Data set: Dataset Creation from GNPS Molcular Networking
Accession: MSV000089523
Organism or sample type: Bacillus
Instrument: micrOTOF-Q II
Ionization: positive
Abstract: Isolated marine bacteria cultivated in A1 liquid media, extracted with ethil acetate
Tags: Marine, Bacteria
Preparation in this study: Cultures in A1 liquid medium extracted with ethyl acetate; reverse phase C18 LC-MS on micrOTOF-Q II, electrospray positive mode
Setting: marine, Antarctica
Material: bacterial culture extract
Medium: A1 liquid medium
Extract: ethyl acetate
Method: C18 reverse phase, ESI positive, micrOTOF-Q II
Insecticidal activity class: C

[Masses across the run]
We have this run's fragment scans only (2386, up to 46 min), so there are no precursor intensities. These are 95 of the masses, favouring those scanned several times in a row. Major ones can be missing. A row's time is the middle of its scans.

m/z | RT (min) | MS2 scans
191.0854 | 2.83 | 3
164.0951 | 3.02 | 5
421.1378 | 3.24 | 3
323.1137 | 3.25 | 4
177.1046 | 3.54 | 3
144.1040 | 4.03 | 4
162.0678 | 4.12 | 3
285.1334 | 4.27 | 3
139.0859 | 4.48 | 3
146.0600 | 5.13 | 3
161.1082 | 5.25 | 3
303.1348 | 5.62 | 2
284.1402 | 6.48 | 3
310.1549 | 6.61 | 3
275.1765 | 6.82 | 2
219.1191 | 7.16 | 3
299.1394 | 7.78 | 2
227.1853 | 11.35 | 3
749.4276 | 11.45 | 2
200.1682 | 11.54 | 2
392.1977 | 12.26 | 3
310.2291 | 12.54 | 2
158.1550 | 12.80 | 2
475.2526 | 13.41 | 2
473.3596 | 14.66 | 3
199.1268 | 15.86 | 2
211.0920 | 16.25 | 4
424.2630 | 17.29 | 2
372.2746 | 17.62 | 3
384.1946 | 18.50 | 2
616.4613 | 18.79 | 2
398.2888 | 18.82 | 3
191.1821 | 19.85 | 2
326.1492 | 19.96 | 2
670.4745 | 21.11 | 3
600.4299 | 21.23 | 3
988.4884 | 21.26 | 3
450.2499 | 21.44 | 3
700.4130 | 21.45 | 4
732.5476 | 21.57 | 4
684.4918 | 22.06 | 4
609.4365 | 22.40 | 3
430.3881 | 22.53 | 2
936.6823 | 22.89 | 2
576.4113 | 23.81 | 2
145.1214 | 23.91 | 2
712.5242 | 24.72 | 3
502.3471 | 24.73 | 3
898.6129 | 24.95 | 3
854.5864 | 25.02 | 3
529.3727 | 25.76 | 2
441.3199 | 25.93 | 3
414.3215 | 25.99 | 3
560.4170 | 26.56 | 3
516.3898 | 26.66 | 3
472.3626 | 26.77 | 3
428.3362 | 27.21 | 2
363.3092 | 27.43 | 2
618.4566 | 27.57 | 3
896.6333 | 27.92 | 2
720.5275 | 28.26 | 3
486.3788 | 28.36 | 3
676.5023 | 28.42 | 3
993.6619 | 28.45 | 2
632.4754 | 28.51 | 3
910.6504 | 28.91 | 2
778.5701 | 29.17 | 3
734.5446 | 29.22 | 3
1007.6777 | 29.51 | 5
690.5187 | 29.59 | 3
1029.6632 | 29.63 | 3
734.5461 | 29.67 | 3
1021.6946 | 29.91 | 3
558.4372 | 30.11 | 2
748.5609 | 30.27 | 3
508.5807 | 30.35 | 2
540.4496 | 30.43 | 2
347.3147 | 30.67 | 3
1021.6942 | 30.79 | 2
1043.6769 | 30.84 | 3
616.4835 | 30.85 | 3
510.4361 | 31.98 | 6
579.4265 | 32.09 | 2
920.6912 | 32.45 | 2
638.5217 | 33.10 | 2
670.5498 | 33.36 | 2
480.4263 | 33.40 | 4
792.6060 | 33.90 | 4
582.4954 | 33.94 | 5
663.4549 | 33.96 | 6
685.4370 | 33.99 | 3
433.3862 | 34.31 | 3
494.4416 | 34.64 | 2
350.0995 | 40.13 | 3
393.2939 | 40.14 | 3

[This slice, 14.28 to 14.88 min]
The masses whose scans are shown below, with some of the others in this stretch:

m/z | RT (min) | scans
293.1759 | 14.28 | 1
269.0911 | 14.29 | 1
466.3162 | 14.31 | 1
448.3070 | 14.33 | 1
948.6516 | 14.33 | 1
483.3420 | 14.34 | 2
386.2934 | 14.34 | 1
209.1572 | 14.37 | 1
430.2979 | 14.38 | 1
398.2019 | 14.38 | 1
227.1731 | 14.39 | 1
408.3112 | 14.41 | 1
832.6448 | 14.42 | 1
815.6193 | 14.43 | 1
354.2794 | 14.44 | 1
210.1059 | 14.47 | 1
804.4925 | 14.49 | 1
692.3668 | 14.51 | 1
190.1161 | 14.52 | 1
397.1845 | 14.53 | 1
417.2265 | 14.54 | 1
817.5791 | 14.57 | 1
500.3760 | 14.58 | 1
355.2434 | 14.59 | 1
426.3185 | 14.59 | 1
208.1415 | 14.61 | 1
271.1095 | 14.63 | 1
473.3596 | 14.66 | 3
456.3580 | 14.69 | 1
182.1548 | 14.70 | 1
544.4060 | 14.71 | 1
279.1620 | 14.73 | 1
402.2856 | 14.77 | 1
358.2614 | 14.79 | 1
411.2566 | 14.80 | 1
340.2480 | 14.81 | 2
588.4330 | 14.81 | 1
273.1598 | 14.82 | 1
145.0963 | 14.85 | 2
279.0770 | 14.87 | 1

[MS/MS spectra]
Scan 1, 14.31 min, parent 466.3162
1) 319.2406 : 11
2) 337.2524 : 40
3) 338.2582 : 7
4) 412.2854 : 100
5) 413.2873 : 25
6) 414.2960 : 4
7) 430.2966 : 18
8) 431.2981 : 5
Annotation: [M+H]+ of C26H43NO6; best candidate, uncertain: glycocholic acid, CC(CCC(=O)NCC(=O)O)C1CCC2C3C(O)CC4CC(O)CCC4(C)C3CC(O)C12C. Likely class: Steroids and steroid derivatives.
Ranked candidates for C26H43NO6 [M+H]+:
glycocholic acid, CC(CCC(=O)NCC(=O)O)C1CCC2C3C(O)CC4CC(O)CCC4(C)C3CC(O)C12C (0.58)
CC(CCC(=O)NCC(=O)O)C1CCC2C3(O)CCC4CC(O)CCC4(C)C3CC(O)C12C (0.12)
other (0.30)
Annotated peaks:
m/z 319.2406 C24H31+
m/z 337.2524 C24H33O+
m/z 412.2854 C26H38NO3+ loss of 3 H2O
m/z 430.2966 C26H40NO4+ loss of 2 H2O

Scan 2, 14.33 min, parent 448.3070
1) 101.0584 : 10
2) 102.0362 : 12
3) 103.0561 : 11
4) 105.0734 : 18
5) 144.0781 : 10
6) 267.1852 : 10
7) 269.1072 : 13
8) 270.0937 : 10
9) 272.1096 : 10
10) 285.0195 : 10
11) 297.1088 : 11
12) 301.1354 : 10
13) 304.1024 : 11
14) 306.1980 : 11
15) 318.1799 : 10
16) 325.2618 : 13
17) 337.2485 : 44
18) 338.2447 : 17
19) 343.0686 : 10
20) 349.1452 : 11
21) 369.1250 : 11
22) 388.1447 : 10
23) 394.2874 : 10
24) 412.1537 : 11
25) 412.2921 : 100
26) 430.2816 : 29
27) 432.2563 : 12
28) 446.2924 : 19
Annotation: Composition C26H42NO5+; not identified further. A better scan would help confirm this.

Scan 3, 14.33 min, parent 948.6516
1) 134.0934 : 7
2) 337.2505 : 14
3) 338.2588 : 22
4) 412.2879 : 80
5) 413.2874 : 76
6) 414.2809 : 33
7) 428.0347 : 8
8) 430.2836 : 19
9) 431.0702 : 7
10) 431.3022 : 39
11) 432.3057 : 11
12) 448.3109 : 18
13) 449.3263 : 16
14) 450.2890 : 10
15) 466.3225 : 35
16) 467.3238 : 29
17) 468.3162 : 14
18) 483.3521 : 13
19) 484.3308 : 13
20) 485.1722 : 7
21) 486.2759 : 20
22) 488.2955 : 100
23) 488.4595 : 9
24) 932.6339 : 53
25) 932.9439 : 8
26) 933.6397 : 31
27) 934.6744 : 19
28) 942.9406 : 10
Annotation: Comes out with scan 1, and together they fit one molecule, C26H43NO6, as [M+H]+ there and [2M+NH4]+ here. [2M+NH4]+ of C26H43NO6: glycocholic acid, CC(CCC(=O)NCC(=O)O)C1CCC2C3C(O)CC4CC(O)CCC4(C)C3CC(O)C12C, or an isomer much like it. Likely class: Steroids and steroid derivatives. This ion alone may not settle the call.
Annotated peaks:
m/z 338.2588 C22H32N3+
m/z 412.2879 C19H42NO8+
m/z 430.2836 C28H36N3O+
m/z 449.3263 C27H45O5+

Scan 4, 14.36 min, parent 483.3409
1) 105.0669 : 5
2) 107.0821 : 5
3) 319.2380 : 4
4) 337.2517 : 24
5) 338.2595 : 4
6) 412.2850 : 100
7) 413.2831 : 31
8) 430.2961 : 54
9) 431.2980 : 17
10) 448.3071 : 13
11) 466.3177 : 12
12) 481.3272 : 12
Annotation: Comes out with scan 3, and together they fit one molecule, C26H43NO6, as [2M+NH4]+ there and [M+NH4]+ here. [M+NH4]+ of C26H43NO6: glycocholic acid, CC(CCC(=O)NCC(=O)O)C1CCC2C3C(O)CC4CC(O)CCC4(C)C3CC(O)C12C, or an isomer much like it. Likely class: Steroids and steroid derivatives.
Ranked candidates for C26H43NO6 [M+NH4]+:
glycocholic acid, CC(CCC(=O)NCC(=O)O)C1CCC2C3C(O)CC4CC(O)CCC4(C)C3CC(O)C12C (0.36)
CC(CCC(=O)NCC(=O)O)C1CCC2C3(O)CCC4CC(O)CCC4(C)C3CC(O)C12C (0.15)
glycohyocholic acid, CC(CCC(=O)NCC(=O)O)C1CCC2C3C(O)C(O)C4CC(O)CCC4(C)C3CCC12C (0.13)
CC(CCC(=O)NCC(=O)O)C1CCC2C3CC(O)C4CC(O)CCC4(C)C3CC(O)C12C (0.12)
other (0.24)
Annotated peaks:
m/z 105.0669 C3H9N2O2+
m/z 107.0821 C3H11N2O2+
m/z 337.2517 C24H33O+
m/z 412.2850 C26H38NO3+
m/z 413.2831 C23H41O6+ loss of C3H6N2
m/z 430.2961 C26H40NO4+ loss of 2 H2O + NH3
m/z 448.3071 C26H42NO5+ loss of H2O + NH3
m/z 466.3177 C26H44NO6+ loss of NH3

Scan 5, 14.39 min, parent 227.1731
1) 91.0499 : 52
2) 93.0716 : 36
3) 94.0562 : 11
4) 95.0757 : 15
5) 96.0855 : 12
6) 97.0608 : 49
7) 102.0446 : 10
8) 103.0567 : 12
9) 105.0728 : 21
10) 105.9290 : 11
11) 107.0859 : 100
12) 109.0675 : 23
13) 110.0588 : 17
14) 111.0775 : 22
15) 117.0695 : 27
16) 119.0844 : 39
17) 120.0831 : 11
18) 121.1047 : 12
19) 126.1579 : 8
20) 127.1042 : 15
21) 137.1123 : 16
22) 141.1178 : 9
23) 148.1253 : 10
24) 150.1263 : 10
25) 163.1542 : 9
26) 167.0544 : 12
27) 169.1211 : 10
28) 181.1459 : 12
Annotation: Fragments with one fitting formula: 163.1542 C6H19N4O+, 107.0859 C8H11+. No formula scored well. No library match.

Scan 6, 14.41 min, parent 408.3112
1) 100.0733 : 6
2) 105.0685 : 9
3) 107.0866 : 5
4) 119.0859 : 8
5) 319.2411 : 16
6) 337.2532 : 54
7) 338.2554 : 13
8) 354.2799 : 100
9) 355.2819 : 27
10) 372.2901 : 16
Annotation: Composition C24H42NO4+; not identified further.
Annotated peaks:
m/z 100.0733 C5H10NO+
m/z 105.0685 C8H9+
m/z 107.0866 C8H11+
m/z 119.0859 C9H11+
m/z 319.2411 C24H31+
m/z 337.2532 C24H33O+
m/z 354.2799 C24H36NO+ loss of 3 H2O
m/z 372.2901 C24H38NO2+ loss of 2 H2O

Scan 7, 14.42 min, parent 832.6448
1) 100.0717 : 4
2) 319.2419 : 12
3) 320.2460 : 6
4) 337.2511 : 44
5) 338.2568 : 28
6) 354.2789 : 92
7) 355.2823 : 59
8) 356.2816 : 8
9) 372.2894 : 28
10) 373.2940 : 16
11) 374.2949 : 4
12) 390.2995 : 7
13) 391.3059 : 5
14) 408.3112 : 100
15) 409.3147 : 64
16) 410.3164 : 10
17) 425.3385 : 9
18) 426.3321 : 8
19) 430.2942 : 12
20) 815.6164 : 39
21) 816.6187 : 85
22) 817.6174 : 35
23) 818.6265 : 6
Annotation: Tentative composition C48H86N3O8+. This ion alone may not settle the call.
Annotated peaks:
m/z 319.2419 C24H31+
m/z 337.2511 C24H33O+
m/z 338.2568 C22H32N3+
m/z 354.2789 C24H36NO+
m/z 355.2823 C21H39O4+
m/z 372.2894 C24H38NO2+
m/z 373.2940 C21H41O5+
m/z 390.2995 C24H40NO3+
m/z 408.3112 C24H42NO4+
m/z 815.6164 C48H83N2O8+ loss of NH3
m/z 818.6265 C47H84N3O8+ loss of CH2

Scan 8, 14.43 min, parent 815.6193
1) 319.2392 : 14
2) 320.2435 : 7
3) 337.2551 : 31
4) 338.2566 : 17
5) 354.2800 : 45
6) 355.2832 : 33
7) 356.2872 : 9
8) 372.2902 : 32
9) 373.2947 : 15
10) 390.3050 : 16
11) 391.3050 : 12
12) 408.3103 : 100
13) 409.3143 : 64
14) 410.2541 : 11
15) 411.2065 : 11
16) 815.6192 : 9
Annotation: Composition C48H83N2O8+; not identified further.
Annotated peaks:
m/z 337.2551 C17H37O6+
m/z 354.2800 C24H36NO+
m/z 355.2832 C21H39O4+
m/z 372.2902 C24H38NO2+
m/z 408.3103 C24H42NO4+
m/z 409.3143 C21H45O7+
m/z 410.2541 C22H36NO6+
m/z 815.6192 precursor

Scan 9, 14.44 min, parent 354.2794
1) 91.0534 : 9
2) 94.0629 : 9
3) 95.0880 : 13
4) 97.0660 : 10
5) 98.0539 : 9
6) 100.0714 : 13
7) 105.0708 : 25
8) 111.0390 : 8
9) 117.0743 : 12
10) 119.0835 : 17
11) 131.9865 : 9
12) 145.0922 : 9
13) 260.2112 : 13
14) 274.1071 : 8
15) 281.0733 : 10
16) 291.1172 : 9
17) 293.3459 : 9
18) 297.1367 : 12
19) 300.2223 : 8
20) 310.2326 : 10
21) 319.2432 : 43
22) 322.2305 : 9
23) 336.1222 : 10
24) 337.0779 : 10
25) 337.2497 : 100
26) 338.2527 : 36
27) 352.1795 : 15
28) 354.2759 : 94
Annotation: Tentative composition C24H36NO+. A better scan would help confirm this.
Annotated peaks:
m/z 91.0534 C7H7+
m/z 94.0629 C6H8N+
m/z 97.0660 C6H9O+
m/z 105.0708 C8H9+
m/z 119.0835 C9H11+
m/z 319.2432 C24H31+ loss of H2O + NH3
m/z 337.2497 C24H33O+ loss of NH3
m/z 354.2759 precursor

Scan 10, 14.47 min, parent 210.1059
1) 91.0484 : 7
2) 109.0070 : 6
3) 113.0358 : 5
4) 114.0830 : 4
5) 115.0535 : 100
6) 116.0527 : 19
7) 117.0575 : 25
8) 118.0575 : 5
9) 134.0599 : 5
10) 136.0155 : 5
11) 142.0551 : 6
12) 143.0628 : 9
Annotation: Tentative formulas, best first: C10H16N3S+, score 0.22. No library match.

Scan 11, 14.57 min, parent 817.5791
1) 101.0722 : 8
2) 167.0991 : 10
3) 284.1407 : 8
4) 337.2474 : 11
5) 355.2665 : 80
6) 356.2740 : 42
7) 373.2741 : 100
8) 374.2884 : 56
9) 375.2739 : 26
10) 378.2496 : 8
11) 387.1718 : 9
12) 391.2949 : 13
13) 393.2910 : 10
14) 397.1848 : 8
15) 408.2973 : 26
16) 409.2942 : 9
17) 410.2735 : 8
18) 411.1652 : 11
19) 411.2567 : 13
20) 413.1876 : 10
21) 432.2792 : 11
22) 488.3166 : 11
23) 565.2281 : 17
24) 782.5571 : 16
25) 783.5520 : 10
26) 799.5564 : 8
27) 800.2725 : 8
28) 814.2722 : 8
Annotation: Tentative composition C48H81O10+.
Annotated peaks:
m/z 337.2474 C24H33O+
m/z 373.2741 C24H37O3+
m/z 375.2739 C20H39O6+
m/z 387.1718 C29H23O+
m/z 391.2949 C28H39O+
m/z 397.1848 C20H29O8+
m/z 409.2942 C24H41O5+
m/z 411.1652 C20H27O9+
m/z 411.2567 C19H39O9+

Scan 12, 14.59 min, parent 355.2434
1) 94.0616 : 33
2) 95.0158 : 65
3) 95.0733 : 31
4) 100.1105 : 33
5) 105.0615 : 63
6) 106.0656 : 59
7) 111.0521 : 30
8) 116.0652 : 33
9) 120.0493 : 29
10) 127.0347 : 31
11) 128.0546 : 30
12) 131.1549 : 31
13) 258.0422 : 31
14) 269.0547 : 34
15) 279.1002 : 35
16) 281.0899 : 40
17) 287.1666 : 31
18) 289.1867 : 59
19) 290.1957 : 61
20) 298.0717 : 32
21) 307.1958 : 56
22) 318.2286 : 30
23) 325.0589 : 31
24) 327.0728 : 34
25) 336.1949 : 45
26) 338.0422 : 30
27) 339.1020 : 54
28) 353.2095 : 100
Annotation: Fragments with one fitting formula: 131.1549 C7H19N2+, 100.1105 C6H14N+. No formula scored well. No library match.

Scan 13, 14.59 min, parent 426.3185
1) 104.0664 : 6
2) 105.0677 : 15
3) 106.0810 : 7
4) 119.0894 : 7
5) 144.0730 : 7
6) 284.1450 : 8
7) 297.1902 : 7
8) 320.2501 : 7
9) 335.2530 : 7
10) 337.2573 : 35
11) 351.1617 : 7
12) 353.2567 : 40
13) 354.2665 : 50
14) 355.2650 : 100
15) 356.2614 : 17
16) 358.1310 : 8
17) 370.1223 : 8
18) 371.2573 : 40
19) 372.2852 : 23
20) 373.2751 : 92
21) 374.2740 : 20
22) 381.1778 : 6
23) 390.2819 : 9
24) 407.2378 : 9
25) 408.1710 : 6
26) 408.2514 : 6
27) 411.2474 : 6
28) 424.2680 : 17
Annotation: Tentative composition C24H44NO5+. Likely class: Steroids and steroid derivatives.
Annotated peaks:
m/z 105.0677 C8H9+
m/z 284.1450 C14H22NO5+ loss of C10H22
m/z 335.2530 C21H35O3+ loss of C3H9NO2
m/z 355.2650 C24H35O2+
m/z 373.2751 C24H37O3+ loss of 2 H2O + NH3

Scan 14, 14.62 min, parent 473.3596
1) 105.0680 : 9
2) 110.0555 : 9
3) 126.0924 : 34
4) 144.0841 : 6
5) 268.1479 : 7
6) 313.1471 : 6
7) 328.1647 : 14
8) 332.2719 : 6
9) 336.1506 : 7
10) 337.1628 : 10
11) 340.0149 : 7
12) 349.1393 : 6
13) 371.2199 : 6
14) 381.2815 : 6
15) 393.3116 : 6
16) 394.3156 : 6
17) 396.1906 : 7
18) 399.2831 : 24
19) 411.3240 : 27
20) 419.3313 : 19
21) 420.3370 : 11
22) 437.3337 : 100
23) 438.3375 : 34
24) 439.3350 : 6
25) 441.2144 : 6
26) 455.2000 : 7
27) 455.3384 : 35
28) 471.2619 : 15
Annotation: Precursor loses 2 H2O to 437.3337. Fragments with one fitting formula: 126.0924 C7H12NO+. No formula scored well. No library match.

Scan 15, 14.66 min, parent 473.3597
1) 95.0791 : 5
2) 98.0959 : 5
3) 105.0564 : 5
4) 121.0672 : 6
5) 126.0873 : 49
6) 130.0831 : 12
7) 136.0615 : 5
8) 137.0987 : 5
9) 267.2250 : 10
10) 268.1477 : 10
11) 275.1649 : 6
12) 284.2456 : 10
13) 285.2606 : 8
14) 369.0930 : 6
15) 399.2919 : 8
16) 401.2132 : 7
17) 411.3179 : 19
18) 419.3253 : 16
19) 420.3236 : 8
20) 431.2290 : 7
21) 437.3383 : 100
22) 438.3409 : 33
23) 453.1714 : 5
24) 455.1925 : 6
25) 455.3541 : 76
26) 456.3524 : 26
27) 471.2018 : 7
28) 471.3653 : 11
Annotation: Tentative composition C30H49O4+.
Annotated peaks:
m/z 275.1649 C17H23O3+ loss of C13H26O
m/z 399.2919 C26H39O3+ loss of C4H10O
m/z 419.3253 C30H43O+ loss of 3 H2O
m/z 437.3383 C30H45O2+ loss of 2 H2O
m/z 455.3541 C30H47O3+ loss of H2O

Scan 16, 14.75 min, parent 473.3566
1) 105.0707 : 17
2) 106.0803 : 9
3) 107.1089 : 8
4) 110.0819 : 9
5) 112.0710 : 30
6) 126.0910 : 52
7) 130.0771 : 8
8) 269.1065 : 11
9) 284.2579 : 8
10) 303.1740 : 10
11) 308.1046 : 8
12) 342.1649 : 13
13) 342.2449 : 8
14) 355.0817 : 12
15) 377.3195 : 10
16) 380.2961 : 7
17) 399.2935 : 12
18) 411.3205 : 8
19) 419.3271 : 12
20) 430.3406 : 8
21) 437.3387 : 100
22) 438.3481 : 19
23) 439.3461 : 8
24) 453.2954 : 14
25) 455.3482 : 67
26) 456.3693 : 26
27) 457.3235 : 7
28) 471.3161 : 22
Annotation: Tentative formulas, best first: C25H49N2O6+, score 0.37. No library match.

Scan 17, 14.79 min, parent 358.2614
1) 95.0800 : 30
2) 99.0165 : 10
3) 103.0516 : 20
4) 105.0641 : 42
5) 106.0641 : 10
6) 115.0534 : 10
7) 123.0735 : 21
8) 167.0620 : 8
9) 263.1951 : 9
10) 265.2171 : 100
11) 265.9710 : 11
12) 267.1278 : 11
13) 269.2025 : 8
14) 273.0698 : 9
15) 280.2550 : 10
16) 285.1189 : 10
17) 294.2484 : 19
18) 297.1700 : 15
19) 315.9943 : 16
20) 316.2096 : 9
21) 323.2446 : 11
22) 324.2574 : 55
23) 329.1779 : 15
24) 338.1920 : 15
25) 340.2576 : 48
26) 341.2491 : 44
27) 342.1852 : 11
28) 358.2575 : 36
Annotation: Fragments with one fitting formula: 105.0641 C3H9N2O2+, 99.0165 C3H3N2O2+. No formula scored well. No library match.

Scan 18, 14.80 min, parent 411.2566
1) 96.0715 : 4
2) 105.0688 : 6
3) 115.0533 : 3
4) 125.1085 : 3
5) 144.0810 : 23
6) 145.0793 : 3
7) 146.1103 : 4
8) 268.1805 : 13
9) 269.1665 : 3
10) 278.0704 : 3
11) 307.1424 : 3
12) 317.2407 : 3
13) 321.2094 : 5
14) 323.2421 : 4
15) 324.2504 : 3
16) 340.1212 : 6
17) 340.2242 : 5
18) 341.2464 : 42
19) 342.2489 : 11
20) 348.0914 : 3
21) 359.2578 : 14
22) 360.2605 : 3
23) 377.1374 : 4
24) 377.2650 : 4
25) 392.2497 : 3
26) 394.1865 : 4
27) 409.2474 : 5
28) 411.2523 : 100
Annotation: Precursor loses H2S to 377.2650. Fragments with one fitting formula: 125.1085 C7H13N2+. No formula scored well. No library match.

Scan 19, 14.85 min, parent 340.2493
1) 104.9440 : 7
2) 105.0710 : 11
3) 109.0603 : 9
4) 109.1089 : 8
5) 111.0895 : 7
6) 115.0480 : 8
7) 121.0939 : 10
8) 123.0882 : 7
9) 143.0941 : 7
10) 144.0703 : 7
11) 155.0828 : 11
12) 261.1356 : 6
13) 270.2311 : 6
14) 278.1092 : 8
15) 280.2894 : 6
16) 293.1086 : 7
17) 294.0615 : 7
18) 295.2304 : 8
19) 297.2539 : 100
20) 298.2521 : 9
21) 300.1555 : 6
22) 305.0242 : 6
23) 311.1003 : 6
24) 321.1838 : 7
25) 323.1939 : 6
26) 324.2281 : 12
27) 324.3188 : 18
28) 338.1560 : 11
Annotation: Tentative composition C19H34NO4+. Much of the strong signal is not assigned to this ion.

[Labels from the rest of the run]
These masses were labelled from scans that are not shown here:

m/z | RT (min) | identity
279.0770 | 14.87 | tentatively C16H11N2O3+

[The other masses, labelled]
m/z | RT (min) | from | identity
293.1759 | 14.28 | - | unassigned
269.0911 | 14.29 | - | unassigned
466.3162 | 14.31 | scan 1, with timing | probably [M+H]+ of the molecule that gives 483.3420 (glycocholic acid or an isomer)
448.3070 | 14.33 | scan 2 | probably C26H42NO5+
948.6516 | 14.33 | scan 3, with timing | probably [2M+NH4]+ of the molecule that gives 483.3420 (glycocholic acid or an isomer)
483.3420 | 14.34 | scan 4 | glycocholic acid or an isomer, C26H43NO6 [M+NH4]+
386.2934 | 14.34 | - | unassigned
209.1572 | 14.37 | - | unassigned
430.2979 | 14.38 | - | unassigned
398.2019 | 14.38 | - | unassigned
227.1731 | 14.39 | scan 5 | unassigned
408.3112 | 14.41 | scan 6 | C24H42NO4+
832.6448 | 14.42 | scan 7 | tentatively C48H86N3O8+
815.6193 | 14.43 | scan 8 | C48H83N2O8+
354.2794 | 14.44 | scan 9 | tentatively C24H36NO+
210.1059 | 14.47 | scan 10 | unassigned
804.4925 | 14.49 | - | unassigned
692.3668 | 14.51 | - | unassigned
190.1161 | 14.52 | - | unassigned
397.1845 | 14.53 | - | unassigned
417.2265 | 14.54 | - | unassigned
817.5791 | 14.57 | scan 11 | tentatively C48H81O10+
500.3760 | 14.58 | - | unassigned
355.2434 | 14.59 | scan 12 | unassigned
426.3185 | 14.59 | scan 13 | tentatively C24H44NO5+
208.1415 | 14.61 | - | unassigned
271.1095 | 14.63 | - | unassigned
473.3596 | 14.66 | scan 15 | tentatively C30H49O4+
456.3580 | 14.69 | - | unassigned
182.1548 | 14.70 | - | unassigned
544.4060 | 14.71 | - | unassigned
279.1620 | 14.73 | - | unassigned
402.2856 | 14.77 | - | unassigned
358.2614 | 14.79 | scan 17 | unassigned
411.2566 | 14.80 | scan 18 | unassigned
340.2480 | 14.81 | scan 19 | tentatively C19H34NO4+ (the spectrum may be mixed)
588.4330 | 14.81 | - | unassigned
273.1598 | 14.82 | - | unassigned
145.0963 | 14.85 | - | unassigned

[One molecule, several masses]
- At 14.34 min, 3 masses probably come from one molecule, glycocholic acid or an isomer (C26H43NO6): 483.3420 [M+NH4]+, 466.3162 [M+H]+ and 948.6516 [2M+NH4]+.